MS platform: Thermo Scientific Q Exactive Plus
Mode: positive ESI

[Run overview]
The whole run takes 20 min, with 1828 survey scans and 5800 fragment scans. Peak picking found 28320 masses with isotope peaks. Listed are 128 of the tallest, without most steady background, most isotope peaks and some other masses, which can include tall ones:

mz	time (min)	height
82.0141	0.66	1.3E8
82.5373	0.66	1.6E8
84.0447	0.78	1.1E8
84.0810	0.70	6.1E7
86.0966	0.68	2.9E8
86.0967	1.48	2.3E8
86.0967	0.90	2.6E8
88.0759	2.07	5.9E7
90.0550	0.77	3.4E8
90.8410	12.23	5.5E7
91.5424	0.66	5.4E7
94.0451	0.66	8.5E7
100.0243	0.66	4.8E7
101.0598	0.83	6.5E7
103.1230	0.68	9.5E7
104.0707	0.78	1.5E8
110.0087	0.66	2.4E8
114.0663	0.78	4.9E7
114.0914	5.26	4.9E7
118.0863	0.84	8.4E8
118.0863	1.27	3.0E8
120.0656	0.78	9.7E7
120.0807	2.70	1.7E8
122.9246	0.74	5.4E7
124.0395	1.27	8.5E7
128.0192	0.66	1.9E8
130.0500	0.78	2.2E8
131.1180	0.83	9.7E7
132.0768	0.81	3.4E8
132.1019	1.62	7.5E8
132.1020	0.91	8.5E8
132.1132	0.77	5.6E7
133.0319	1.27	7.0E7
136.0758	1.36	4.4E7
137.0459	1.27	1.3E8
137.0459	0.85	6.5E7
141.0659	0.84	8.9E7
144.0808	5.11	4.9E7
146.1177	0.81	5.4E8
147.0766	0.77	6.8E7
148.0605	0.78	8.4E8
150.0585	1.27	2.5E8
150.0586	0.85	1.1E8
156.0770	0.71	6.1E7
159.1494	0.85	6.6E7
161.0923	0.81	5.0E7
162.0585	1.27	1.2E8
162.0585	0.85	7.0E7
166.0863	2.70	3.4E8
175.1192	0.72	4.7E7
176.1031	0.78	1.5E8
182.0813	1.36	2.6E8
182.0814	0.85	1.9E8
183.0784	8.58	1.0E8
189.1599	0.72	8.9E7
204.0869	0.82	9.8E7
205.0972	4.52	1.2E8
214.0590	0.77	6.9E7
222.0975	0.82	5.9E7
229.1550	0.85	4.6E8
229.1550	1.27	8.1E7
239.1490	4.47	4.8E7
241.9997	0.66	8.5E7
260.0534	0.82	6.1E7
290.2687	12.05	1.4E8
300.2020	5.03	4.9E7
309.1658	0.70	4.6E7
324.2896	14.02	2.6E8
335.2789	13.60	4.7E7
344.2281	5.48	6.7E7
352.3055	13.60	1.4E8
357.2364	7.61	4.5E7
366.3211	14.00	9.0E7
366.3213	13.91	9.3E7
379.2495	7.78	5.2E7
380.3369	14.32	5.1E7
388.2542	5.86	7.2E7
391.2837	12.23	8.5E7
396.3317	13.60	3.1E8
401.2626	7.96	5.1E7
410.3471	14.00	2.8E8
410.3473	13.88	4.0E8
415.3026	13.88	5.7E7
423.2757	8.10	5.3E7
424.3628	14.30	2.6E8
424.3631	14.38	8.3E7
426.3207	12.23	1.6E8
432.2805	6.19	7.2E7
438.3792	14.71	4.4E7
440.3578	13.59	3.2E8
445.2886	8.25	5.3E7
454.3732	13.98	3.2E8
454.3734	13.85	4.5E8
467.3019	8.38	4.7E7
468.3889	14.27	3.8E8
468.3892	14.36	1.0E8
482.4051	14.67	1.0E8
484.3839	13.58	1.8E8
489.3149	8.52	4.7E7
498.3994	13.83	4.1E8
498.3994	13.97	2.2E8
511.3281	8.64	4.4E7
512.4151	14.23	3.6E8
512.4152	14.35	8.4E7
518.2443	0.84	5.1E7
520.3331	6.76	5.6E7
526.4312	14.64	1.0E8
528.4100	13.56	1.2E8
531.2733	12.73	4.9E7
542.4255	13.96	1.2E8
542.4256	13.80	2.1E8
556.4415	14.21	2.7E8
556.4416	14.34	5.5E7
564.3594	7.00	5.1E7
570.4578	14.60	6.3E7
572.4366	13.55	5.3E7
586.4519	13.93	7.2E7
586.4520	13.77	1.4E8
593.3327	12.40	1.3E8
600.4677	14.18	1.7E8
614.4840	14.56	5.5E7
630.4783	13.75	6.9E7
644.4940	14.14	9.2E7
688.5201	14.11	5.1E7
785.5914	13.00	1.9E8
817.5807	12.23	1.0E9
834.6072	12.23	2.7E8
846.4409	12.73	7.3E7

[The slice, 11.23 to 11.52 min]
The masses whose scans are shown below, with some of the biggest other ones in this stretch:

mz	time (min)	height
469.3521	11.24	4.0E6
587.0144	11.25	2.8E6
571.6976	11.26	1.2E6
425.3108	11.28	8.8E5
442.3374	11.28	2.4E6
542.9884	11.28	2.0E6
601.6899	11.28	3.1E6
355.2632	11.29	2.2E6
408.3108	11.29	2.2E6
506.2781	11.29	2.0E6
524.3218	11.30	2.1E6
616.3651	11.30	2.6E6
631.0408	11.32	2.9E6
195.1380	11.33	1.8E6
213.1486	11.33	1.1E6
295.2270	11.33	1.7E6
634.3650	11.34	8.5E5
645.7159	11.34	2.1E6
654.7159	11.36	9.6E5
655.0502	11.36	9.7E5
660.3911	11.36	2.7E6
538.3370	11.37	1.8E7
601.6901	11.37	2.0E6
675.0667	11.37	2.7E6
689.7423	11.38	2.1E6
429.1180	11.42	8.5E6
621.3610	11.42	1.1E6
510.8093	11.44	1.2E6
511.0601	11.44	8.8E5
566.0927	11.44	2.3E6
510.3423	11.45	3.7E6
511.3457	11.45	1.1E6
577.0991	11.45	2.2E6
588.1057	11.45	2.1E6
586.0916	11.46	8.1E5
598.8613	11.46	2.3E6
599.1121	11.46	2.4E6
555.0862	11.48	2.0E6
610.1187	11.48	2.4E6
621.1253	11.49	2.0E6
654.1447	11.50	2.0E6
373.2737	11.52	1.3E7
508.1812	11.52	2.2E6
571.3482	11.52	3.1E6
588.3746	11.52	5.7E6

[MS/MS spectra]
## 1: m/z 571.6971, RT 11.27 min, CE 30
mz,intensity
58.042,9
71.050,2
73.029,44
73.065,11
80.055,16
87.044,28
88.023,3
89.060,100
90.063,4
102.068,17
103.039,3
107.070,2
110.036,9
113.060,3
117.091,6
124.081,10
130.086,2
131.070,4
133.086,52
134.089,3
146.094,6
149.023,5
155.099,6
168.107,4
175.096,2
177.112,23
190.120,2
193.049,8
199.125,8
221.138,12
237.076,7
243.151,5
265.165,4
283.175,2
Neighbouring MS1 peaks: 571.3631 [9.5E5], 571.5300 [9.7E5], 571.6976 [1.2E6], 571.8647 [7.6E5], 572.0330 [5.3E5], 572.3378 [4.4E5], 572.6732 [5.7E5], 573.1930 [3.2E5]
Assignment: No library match. Formula: undetermined. Low-mass fragments fit 89.060 C4H9O2+, 87.044 C4H7O2+, 73.065 C4H9O+, 73.029 C3H5O2+. Often a marker: 89.060 (polyethylene glycol unit); isomers are possible. The spectrum may be mixed.

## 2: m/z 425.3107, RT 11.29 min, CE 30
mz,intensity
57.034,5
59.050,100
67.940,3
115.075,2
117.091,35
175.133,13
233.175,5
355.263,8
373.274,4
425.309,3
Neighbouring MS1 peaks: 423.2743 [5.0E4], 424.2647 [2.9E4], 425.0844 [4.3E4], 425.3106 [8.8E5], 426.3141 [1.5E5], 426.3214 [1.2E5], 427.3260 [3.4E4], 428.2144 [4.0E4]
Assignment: Neutral formula C21H44O8 ([M+H]+); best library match PPG (7), SMILES CC(O)COC(C)COC(C)COC(C)COC(C)COC(C)COC(C)CO.
Annotated peaks: 425.309 C21H45O8+ (precursor) | 233.175 C12H25O4+ (C9H20O4 lost) | 175.133 C9H19O3+ | 117.091 C6H13O2+ | 115.075 C6H11O2+ | 59.050 C3H7O+ | 57.034 C3H5O+

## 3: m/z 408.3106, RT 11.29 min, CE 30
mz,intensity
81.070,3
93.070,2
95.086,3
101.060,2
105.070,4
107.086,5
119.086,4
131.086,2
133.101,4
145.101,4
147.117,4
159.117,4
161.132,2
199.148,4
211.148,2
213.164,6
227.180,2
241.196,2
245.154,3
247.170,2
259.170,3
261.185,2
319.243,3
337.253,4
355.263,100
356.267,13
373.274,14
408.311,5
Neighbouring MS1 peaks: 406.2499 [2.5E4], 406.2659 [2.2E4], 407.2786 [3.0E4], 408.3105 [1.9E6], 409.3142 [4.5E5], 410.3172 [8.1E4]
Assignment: [M+NH4]+ of C24H38O4; a weak lead is 7alpha-hydroxy-3-oxo-5beta-cholan-24-oate, CC(CCC(=O)O)C1CCC2C3C(O)CC4CC(=O)CCC4(C)C3CCC12C or something close to it. (p = 0.69). Class: Steroids and steroid derivatives.
Annotated peaks: 408.311 C24H42NO4+ (precursor) | 373.274 C24H37O3+ (H2O + NH3 lost) | 355.263 C24H35O2+ (2 H2O + NH3 lost) | 213.164 C16H21+ | 159.117 C12H15+ | 107.086 C8H11+ | 105.070 C8H9+

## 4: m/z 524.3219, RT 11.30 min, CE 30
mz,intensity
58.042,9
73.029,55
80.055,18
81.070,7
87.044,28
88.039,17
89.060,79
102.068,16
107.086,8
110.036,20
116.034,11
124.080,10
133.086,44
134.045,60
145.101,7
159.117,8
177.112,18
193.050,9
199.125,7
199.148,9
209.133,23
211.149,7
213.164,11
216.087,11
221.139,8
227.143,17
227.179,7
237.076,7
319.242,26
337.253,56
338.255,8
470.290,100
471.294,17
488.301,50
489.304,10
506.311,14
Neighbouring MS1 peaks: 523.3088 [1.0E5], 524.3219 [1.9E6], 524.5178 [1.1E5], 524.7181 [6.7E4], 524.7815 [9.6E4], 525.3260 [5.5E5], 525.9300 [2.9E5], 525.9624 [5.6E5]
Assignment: Likely Asp-CA, CC(CCC(=O)NC(CC(=O)O)C(=O)O)C1CCC2C3C(O)CC4CC(O)CCC4(C)C3CC(O)C12C or a close isomer (C28H45NO8, [M+H]+). (p = 0.77). Class: Steroids and steroid derivatives.
Annotated peaks: 506.311 C28H44NO7+ (H2O lost) | 488.301 C28H42NO6+ (2 H2O lost) | 470.290 C28H40NO5+ (3 H2O lost) | 237.076 C12H13O5+ | 227.179 C17H23+ | 227.143 C16H19O+ | 216.087 C9H14NO5+ | 213.164 C16H21+ | 211.149 C16H19+ | 209.133 C16H17+ | 199.148 C15H19+ | 193.050 C10H9O4+ | 159.117 C12H15+ | 145.101 C11H13+ | 134.045 C4H8NO4+ | 116.034 C4H6NO3+ | 110.036 C6H6O2+• | 107.086 C8H11+ | 88.039 C3H6NO2+ | 87.044 C4H7O2+ | 81.070 C6H9+ | 73.029 C3H5O2+

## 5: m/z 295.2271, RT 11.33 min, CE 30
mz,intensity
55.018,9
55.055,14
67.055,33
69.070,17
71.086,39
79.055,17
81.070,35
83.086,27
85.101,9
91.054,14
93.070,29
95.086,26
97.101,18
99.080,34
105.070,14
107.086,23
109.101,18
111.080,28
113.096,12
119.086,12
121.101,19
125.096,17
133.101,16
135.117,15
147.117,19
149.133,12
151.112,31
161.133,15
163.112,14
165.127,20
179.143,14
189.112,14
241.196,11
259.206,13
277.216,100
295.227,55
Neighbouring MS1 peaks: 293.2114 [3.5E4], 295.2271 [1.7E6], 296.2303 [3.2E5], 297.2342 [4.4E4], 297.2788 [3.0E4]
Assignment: The ion is C18H31O3+. (p = 1.00).
Annotated peaks: 295.227 C18H31O3+ (precursor) | 277.216 C18H29O2+ (H2O lost) | 259.206 C18H27O+ (2 H2O lost) | 241.196 C18H25+ (3 H2O lost) | 179.143 C12H19O+ (C6H12O2 lost) | 165.127 C11H17O+ (C7H14O2 lost) | 163.112 C11H15O+ (C7H16O2 lost) | 161.133 C12H17+ (C6H14O3 lost) | 151.112 C10H15O+ (C8H16O2 lost) | 149.133 C11H17+ (C7H14O3 lost) | 147.117 C11H15+ (C7H16O3 lost) | 135.117 C10H15+ (C8H16O3 lost) | 125.096 C8H13O+ (C10H18O2 lost) | 121.101 C9H13+ (C9H18O3 lost) | 119.086 C9H11+ (C9H20O3 lost) | 113.096 C7H13O+ (C11H18O2 lost) | 111.080 C7H11O+ (C11H20O2 lost) | 109.101 C8H13+ (C10H18O3 lost) | 107.086 C8H11+ (C10H20O3 lost) | 105.070 C8H9+ (C10H22O3 lost) | 99.080 C6H11O+ (C12H20O2 lost) | 97.101 C7H13+ (C11H18O3 lost) | 95.086 C7H11+ | 93.070 C7H9+ | 91.054 C7H7+ | 85.101 C6H13+ | 83.086 C6H11+ | 81.070 C6H9+ | 79.055 C6H7+ | 71.086 C5H11+ | 69.070 C5H9+ | 67.055 C5H7+ | 55.055 C4H7+ | 55.018 C3H3O+

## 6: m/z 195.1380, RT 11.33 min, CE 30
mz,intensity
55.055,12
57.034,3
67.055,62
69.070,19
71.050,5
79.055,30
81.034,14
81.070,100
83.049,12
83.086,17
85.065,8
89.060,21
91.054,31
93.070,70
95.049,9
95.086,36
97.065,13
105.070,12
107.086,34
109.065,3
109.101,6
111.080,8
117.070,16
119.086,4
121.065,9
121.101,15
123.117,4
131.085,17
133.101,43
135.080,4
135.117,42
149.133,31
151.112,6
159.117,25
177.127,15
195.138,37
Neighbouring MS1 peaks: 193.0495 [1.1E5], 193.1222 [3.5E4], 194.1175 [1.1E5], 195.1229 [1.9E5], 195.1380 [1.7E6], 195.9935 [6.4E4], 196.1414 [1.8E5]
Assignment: The ion is C12H19O2+. (p = 1.00).
Annotated peaks: 195.138 C12H19O2+ (precursor) | 177.127 C12H17O+ (H2O lost) | 159.117 C12H15+ (2 H2O lost) | 151.112 C10H15O+ (C2H4O lost) | 149.133 C11H17+ (CH2O2 lost) | 135.117 C10H15+ (C2H4O2 lost) | 131.085 C10H11+ | 123.117 C9H15+ (C3H4O2 lost) | 121.101 C9H13+ (C3H6O2 lost) | 121.065 C8H9O+ (C4H10O lost) | 117.070 C9H9+ | 111.080 C7H11O+ (C5H8O lost) | 109.101 C8H13+ (C4H6O2 lost) | 107.086 C8H11+ (C4H8O2 lost) | 105.070 C8H9+ (C4H10O2 lost) | 97.065 C6H9O+ (C6H10O lost) | 95.086 C7H11+ (C5H8O2 lost) | 95.049 C6H7O+ (C6H12O lost) | 93.070 C7H9+ (C5H10O2 lost) | 91.054 C7H7+ (C5H12O2 lost) | 85.065 C5H9O+ (C7H10O lost) | 83.086 C6H11+ (C6H8O2 lost) | 83.049 C5H7O+ (C7H12O lost) | 81.070 C6H9+ (C6H10O2 lost) | 81.034 C5H5O+ (C7H14O lost) | 79.055 C6H7+ (C6H12O2 lost) | 71.050 C4H7O+ (C8H12O lost) | 69.070 C5H9+ (C7H10O2 lost) | 67.055 C5H7+ (C7H12O2 lost) | 55.055 C4H7+ (C8H12O2 lost)

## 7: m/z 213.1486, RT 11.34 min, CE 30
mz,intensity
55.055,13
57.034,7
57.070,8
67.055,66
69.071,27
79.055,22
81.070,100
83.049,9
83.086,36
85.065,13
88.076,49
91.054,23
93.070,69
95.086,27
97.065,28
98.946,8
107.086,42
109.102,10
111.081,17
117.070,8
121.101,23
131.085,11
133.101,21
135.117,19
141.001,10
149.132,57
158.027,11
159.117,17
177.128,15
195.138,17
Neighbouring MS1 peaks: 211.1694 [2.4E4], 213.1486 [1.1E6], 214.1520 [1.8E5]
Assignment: The ion is C12H21O3+. (p = 1.00).
Annotated peaks: 195.138 C12H19O2+ (H2O lost) | 177.128 C12H17O+ (2 H2O lost) | 159.117 C12H15+ (3 H2O lost) | 149.132 C11H17+ (CH2O2 + H2O lost) | 135.117 C10H15+ (C2H6O3 lost) | 131.085 C10H11+ | 121.101 C9H13+ (C3H8O3 lost) | 117.070 C9H9+ | 111.081 C7H11O+ (C5H10O2 lost) | 109.102 C8H13+ (C4H8O3 lost) | 107.086 C8H11+ (C4H10O3 lost) | 97.065 C6H9O+ (C6H12O2 lost) | 95.086 C7H11+ (C5H10O3 lost) | 93.070 C7H9+ (C5H12O3 lost) | 91.054 C7H7+ | 85.065 C5H9O+ (C7H12O2 lost) | 83.086 C6H11+ (C6H10O3 lost) | 83.049 C5H7O+ (C7H14O2 lost) | 81.070 C6H9+ (C6H12O3 lost) | 79.055 C6H7+ (C6H14O3 lost) | 69.071 C5H9+ (C7H12O3 lost) | 67.055 C5H7+ (C7H14O3 lost) | 57.070 C4H9+ (C8H12O3 lost) | 57.034 C3H5O+ (C9H16O2 lost) | 55.055 C4H7+ (C8H14O3 lost)

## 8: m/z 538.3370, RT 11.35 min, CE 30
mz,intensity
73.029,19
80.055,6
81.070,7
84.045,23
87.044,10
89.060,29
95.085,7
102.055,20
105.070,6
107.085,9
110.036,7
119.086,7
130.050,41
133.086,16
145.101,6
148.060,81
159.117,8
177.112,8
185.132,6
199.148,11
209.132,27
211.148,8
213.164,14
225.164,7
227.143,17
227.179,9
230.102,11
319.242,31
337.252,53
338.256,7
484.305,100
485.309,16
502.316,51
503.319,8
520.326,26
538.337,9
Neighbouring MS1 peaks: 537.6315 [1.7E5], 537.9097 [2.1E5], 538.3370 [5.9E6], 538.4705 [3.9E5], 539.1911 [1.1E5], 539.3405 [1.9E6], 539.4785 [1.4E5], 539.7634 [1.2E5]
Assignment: Formula C29H47NO8, ion [M+H]+. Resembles Glu-CA (CC(CCC(=O)NC(CCC(=O)O)C(=O)O)C1CCC2C3C(O)CC4CC(O)CCC4(C)C3CC(O)C12C) but not peak for peak; possibly an isomer. The spectrum does not separate it from Glu-aMCA (CC(CCC(=O)NC(CCC(=O)O)C(=O)O)C1CCC2C3C(O)C(O)C4CC(O)CCC4(C)C3CCC12C).
Annotated peaks: 538.337 C29H48NO8+ (precursor) | 520.326 C29H46NO7+ (H2O lost) | 502.316 C29H44NO6+ (2 H2O lost) | 484.305 C29H42NO5+ (3 H2O lost) | 230.102 C10H16NO5+ | 227.179 C17H23+ | 227.143 C16H19O+ | 225.164 C17H21+ | 213.164 C16H21+ | 211.148 C16H19+ | 209.132 C16H17+ | 199.148 C15H19+ | 185.132 C14H17+ | 159.117 C12H15+ | 148.060 C5H10NO4+ | 145.101 C11H13+ | 130.050 C5H8NO3+ | 119.086 C9H11+ | 107.085 C8H11+ | 102.055 C4H8NO2+ | 95.085 C7H11+ | 84.045 C4H6NO+ | 81.070 C6H9+

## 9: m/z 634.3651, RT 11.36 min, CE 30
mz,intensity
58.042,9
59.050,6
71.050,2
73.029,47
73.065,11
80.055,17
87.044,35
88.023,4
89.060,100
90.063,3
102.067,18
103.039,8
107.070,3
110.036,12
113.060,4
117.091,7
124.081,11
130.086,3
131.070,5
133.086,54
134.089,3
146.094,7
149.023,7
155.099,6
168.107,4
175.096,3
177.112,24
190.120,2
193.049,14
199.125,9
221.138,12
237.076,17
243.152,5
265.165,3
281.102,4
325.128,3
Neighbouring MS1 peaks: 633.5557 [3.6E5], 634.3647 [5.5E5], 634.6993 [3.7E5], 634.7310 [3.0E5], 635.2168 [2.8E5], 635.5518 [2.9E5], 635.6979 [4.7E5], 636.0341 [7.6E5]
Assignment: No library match. Formula: undetermined. Low-mass fragments fit 103.039 C4H7O3+, 89.060 C4H9O2+, 87.044 C4H7O2+, 73.065 C4H9O+, 73.029 C3H5O2+, 59.050 C3H7O+. Often a marker: 89.060 (polyethylene glycol unit); isomers are possible. The spectrum may be mixed.

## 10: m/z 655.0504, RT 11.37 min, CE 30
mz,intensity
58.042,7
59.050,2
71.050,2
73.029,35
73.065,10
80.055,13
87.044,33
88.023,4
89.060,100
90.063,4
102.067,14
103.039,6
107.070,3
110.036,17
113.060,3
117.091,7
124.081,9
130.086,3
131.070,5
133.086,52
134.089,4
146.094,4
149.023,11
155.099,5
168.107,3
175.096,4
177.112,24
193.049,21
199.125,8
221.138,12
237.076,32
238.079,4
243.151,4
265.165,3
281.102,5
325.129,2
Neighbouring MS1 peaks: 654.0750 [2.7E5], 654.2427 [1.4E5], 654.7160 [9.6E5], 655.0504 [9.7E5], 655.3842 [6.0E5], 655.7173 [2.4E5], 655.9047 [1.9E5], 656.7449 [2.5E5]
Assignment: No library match. Ranked ion formulas (unconfirmed): C17H24N2O23P+ 0.34. Low-mass fragments fit 103.039 C4H7O3+, 89.060 C4H9O2+, 87.044 C4H7O2+, 73.065 C4H9O+, 73.029 C3H5O2+. Often a marker: 89.060 (polyethylene glycol unit); isomers are possible. The spectrum may be mixed.

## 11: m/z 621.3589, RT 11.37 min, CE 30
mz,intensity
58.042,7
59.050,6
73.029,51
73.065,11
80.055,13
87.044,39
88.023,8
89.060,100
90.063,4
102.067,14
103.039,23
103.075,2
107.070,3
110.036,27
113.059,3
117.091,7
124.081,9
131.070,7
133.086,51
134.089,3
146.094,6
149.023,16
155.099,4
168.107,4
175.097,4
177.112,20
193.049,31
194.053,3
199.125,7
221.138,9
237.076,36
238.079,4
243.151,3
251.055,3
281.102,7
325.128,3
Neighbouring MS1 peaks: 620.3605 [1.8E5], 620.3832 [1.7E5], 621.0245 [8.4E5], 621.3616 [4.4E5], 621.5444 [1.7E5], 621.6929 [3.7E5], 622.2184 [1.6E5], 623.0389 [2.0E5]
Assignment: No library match. Formula: undetermined. Low-mass fragments fit 103.039 C4H7O3+, 89.060 C4H9O2+, 87.044 C4H7O2+, 73.065 C4H9O+, 73.029 C3H5O2+, 59.050 C3H7O+. Often a marker: 89.060 (polyethylene glycol unit); isomers are possible. The spectrum may be mixed.

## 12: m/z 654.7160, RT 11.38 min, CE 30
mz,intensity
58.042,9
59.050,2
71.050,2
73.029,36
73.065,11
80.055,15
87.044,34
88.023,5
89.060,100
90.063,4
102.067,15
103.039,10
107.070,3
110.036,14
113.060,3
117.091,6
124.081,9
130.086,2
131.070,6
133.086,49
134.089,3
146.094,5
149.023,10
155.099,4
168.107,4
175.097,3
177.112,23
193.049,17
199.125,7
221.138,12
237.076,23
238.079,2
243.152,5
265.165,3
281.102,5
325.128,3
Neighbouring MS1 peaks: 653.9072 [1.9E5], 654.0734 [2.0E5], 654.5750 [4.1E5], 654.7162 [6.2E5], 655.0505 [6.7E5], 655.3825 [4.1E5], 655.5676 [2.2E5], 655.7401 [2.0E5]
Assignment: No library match. Formula: undetermined. Low-mass fragments fit 103.039 C4H7O3+, 89.060 C4H9O2+, 87.044 C4H7O2+, 73.065 C4H9O+, 73.029 C3H5O2+. Often a marker: 89.060 (polyethylene glycol unit); isomers are possible. The spectrum may be mixed.

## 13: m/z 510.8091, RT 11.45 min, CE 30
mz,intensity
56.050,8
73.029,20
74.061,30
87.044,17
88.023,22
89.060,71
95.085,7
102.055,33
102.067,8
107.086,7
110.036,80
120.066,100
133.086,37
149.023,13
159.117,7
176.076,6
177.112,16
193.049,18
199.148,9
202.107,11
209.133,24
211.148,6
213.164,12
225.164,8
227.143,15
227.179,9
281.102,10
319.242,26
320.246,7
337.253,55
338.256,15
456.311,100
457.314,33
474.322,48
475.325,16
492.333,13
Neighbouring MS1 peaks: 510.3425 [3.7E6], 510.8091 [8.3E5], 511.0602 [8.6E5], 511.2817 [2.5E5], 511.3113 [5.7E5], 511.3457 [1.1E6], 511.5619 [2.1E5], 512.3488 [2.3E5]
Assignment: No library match. Formula: undetermined. Low-mass fragments fit 159.117 C12H15+, 120.066 C4H10NO3+, 107.086 C8H11+, 102.055 C4H8NO2+, 95.085 C7H11+, 89.060 C4H9O2+, 87.044 C4H7O2+, 74.061 C3H8NO+, 73.029 C3H5O2+, 56.050 C3H6N+. Often a marker: 89.060 (polyethylene glycol unit); isomers are possible. The spectrum may be mixed.

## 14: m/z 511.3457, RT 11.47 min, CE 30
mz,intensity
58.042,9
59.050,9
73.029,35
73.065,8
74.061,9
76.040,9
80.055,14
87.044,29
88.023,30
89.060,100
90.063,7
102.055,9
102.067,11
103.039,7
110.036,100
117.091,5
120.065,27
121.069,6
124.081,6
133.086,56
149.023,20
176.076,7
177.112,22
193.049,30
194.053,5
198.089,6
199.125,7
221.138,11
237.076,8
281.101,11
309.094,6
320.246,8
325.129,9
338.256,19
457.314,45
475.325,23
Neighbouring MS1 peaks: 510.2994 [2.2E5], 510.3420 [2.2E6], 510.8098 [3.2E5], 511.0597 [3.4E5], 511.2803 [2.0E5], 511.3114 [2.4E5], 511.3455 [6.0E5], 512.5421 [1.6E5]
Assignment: Likely Thr-CA, CC(O)C(NC(=O)CCC(C)C1CCC2C3C(O)CC4CC(O)CCC4(C)C3CC(O)C12C)C(=O)O or a close isomer (C28H47NO7, [M+H]+). The selected precursor is its M+1 isotope peak. (p = 0.77) The spectrum may be mixed.

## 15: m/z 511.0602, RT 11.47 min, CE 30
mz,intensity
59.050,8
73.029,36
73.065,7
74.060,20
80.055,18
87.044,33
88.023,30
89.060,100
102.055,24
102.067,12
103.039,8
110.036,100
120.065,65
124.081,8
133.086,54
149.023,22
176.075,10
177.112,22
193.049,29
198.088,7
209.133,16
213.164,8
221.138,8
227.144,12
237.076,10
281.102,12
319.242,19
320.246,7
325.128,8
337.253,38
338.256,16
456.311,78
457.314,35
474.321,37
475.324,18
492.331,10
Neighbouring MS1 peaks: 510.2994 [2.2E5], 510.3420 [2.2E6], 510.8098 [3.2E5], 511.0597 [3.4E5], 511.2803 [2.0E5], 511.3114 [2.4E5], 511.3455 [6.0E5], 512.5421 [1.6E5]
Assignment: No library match. Formula: undetermined. Low-mass fragments fit 120.065 C4H10NO3+, 103.039 C4H7O3+, 102.055 C4H8NO2+, 89.060 C4H9O2+, 87.044 C4H7O2+, 74.060 C3H8NO+, 73.065 C4H9O+, 73.029 C3H5O2+, 59.050 C3H7O+. Often a marker: 89.060 (polyethylene glycol unit); isomers are possible. The spectrum may be mixed.

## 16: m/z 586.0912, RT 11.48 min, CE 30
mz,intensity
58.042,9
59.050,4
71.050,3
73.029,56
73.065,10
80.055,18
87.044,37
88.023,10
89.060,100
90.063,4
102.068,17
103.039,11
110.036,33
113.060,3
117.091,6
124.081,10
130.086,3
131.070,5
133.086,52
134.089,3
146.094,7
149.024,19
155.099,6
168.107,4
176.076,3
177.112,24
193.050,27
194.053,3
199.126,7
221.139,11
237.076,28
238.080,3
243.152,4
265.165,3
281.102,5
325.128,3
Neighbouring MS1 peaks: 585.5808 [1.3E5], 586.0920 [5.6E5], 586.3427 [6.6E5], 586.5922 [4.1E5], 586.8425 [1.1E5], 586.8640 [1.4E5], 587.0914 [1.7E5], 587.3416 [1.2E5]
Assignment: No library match. Formula: undetermined. Low-mass fragments fit 117.091 C6H13O2+, 103.039 C4H7O3+, 89.060 C4H9O2+, 87.044 C4H7O2+, 73.065 C4H9O+, 73.029 C3H5O2+. Often a marker: 89.060 (polyethylene glycol unit); isomers are possible. The spectrum may be mixed.

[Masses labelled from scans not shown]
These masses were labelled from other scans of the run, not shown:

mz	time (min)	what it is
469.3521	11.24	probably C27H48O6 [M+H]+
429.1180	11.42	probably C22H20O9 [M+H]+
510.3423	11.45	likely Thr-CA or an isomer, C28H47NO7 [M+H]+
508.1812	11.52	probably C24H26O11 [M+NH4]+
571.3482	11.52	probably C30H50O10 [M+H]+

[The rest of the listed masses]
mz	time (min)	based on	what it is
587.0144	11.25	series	probably an ethoxylated polymer, in a series with steps of C2H4O
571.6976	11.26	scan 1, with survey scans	probably an isotope peak of 571.3628
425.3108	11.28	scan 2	putatively PPG (7), C21H44O8 [M+H]+, usually a lab contaminant
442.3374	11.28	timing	probably [M+NH4]+ of the molecule that gives 425.3108 (putatively PPG (7)), usually a lab contaminant
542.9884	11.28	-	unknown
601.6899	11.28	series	probably an ethoxylated polymer, in a series with steps of C2H4O
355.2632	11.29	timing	probably [M+H-2H2O]+ of the molecule that gives 408.3108 (tentatively 7alpha-hydroxy-3-oxo-5beta-cholan-24-oate or an isomer)
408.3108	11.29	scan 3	tentatively 7alpha-hydroxy-3-oxo-5beta-cholan-24-oate or an isomer, C24H38O4 [M+NH4]+
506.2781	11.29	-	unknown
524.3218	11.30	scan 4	likely Asp-CA or an isomer, C28H45NO8 [M+H]+
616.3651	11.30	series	probably an ethoxylated polymer, in a series with steps of C2H4O
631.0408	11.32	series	probably an ethoxylated polymer, in a series with steps of C2H4O
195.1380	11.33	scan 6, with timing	C12H19O2+, probably an in-source fragment of the molecule that gives 213.1486 (C12H21O3+)
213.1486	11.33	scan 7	C12H21O3+
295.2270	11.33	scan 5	C18H31O3+
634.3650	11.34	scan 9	unknown
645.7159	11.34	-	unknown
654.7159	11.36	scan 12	unknown
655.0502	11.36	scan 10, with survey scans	probably an isotope peak of 654.7159
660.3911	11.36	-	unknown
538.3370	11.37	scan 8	tentatively Glu-CA or an isomer, C29H47NO8 [M+H]+
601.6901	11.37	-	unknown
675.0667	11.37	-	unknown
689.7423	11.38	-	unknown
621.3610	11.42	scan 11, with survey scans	probably an isotope peak of 621.0253
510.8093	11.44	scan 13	unknown
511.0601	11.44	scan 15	unknown
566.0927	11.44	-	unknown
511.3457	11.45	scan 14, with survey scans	probably an isotope peak of 510.3423
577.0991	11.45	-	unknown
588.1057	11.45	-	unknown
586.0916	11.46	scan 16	unknown
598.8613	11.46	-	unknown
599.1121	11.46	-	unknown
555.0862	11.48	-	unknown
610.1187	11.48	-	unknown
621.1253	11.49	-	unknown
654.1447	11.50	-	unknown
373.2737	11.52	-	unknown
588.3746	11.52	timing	probably [M+NH4]+ of the molecule that gives 571.3482 (C30H50O10)

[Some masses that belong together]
- At 11.28 min, 2 masses probably come from one molecule, putatively PPG (7) (C21H44O8), usually a lab contaminant: 425.3108 [M+H]+ and 442.3374 [M+NH4]+.
- At 11.29 min, 2 masses probably come from one molecule, tentatively 7alpha-hydroxy-3-oxo-5beta-cholan-24-oate or an isomer (C24H38O4): 408.3108 [M+NH4]+ and 355.2632 [M+H-2H2O]+.
- At 11.52 min, 2 masses probably come from one molecule, C30H50O10: 571.3482 [M+H]+ and 588.3746 [M+NH4]+.